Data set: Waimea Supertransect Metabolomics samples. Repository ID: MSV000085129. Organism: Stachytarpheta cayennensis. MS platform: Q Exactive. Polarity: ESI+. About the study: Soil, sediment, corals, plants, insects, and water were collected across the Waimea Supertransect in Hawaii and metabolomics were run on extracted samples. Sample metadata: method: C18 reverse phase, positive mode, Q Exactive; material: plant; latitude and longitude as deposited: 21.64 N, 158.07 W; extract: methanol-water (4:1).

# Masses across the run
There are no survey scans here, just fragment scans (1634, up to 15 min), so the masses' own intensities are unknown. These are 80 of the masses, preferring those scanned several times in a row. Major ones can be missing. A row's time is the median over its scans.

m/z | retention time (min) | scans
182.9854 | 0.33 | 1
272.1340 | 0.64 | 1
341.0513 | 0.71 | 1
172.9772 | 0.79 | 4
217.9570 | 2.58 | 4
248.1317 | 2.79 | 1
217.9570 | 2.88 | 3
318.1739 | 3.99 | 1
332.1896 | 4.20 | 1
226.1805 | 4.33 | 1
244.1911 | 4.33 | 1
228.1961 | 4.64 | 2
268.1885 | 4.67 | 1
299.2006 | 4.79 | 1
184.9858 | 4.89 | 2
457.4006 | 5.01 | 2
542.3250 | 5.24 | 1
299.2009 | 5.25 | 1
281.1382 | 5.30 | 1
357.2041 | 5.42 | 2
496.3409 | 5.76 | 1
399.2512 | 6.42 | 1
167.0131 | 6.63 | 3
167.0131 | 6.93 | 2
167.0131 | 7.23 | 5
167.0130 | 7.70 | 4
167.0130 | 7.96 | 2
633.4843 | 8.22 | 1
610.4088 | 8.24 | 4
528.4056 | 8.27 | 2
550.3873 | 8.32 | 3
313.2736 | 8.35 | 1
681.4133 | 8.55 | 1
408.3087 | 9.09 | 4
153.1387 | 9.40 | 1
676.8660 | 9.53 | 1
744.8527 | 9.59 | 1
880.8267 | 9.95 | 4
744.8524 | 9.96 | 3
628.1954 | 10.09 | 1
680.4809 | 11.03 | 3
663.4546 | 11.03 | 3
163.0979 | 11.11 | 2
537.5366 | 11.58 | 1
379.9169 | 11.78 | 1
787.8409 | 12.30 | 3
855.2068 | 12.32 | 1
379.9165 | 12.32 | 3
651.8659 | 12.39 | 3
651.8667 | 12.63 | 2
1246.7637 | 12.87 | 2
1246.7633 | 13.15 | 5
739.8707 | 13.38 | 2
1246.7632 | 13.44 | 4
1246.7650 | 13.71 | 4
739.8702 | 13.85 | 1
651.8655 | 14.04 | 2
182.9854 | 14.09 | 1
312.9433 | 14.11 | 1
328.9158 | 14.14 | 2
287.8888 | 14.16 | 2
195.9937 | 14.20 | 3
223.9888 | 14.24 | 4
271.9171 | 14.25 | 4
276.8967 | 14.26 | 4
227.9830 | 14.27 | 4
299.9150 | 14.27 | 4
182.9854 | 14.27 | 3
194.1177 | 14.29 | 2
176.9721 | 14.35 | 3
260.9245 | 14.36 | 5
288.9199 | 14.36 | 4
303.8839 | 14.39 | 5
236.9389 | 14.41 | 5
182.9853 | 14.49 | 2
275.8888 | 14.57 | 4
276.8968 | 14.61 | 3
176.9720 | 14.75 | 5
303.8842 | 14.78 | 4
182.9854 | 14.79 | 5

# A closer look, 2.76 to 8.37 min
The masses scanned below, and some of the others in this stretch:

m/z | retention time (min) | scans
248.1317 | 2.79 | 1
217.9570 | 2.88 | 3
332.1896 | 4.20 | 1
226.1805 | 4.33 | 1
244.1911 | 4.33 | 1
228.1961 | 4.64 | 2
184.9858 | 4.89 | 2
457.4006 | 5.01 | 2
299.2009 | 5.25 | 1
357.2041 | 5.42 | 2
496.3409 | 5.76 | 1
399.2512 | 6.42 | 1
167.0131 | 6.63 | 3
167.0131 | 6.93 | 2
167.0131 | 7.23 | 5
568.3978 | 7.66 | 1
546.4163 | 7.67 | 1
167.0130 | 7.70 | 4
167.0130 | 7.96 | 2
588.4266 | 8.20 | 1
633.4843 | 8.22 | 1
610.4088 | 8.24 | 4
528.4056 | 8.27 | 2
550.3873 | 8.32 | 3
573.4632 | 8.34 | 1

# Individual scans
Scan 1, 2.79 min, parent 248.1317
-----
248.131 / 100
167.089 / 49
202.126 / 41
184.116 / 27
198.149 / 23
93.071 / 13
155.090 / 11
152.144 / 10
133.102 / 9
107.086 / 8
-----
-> Likely formula C11H21NO3S ([M+H]+, ion C11H22NO3S+). Estimated probability 0.82. Likely class: Carboxylic acids and derivatives.

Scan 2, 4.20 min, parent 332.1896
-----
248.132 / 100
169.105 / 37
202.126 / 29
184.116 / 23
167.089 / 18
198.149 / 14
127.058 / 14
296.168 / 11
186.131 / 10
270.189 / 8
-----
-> Assigned product ions: 248.132 C11H22NO3S+, 169.105 C10H17S+. Likely formula C16H29NO4S ([M+H]+, ion C16H30NO4S+). Estimated probability 0.90.

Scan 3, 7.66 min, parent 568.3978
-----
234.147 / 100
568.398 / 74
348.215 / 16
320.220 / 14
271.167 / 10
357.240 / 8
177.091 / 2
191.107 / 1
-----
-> Tentative composition C33H55NNaO5+. This ion alone may not settle the call. Estimated probability 0.78.

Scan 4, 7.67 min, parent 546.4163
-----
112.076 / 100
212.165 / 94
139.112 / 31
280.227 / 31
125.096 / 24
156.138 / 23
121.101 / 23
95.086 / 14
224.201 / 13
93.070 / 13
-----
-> Tentative composition C33H56NO5+. Estimated probability 0.80.

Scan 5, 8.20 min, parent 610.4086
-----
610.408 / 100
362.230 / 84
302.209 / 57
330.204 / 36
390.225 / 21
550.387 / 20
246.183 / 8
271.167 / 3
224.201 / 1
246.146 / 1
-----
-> Tentative composition C35H57NNaO6+. This ion alone may not settle the call. Estimated probability 0.79.

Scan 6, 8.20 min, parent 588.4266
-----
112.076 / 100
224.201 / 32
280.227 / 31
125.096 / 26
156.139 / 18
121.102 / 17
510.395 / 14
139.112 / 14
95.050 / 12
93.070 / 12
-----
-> Assigned ions: 280.227 C17H30NO2+, 224.201 C14H26NO+, 125.096 C8H13O+, 112.076 C6H10NO+. Tentative composition C35H58NO6+. Estimated probability 0.81.

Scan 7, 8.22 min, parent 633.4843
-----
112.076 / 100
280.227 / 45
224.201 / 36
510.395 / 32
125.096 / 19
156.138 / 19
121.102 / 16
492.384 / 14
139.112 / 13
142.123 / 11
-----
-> Fragments: 224.201 C14H26NO+, 156.138 C9H18NO+, 139.112 C9H15O+, 125.096 C8H13O+, 121.102 C9H13+, 112.076 C6H10NO+. Tentative composition C37H65N2O6+. Estimated probability 0.56.

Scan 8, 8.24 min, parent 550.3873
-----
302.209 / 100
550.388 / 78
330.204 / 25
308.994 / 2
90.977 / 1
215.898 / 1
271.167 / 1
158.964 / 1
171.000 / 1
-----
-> Candidate ion formulas, none certain: C28H57NO7P+, score 0.67. If right, neutral C28H56NO7P, [M+H]+.

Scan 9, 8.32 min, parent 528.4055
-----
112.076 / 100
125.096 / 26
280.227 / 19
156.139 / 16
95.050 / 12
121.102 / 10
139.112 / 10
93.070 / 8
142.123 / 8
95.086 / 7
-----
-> Assigned product ions: 125.096 C8H13O+, 112.076 C6H10NO+. Tentative composition C33H54NO4+. Estimated probability 0.54.

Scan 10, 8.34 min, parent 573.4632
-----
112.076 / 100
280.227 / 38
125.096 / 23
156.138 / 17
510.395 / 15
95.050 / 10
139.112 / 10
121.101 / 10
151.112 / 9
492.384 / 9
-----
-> Tentative composition C35H61N2O4+. Estimated probability 0.55.

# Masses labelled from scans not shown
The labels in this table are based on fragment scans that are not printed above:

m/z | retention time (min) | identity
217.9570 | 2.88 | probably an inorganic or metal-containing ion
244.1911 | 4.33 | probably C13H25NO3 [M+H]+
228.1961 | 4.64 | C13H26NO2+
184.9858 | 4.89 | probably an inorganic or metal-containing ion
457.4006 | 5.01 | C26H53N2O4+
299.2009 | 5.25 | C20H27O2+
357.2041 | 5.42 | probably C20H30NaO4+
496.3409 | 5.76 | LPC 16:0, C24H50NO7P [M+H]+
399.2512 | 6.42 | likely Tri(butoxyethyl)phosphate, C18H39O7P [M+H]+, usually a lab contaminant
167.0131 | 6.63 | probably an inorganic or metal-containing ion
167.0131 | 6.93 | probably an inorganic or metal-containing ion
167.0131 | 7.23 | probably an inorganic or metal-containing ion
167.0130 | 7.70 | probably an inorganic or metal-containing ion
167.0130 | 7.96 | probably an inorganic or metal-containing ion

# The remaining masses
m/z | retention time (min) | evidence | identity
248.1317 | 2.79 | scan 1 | probably C11H21NO3S [M+H]+
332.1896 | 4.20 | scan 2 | probably C16H29NO4S [M+H]+
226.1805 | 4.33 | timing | probably [M+H-H2O]+ of the molecule that gives 244.1911 (C13H25NO3)
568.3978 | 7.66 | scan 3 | tentatively C33H55NNaO5+
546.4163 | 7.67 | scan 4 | tentatively C33H56NO5+
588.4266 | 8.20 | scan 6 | tentatively C35H58NO6+
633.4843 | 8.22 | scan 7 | tentatively C37H65N2O6+
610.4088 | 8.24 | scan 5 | tentatively C35H57NNaO6+
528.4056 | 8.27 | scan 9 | tentatively C33H54NO4+
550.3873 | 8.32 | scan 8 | not assigned
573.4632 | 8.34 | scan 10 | tentatively C35H61N2O4+

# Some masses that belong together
- At 4.33 min, 2 masses probably come from one molecule, C13H25NO3: 244.1911 [M+H]+ and 226.1805 [M+H-H2O]+.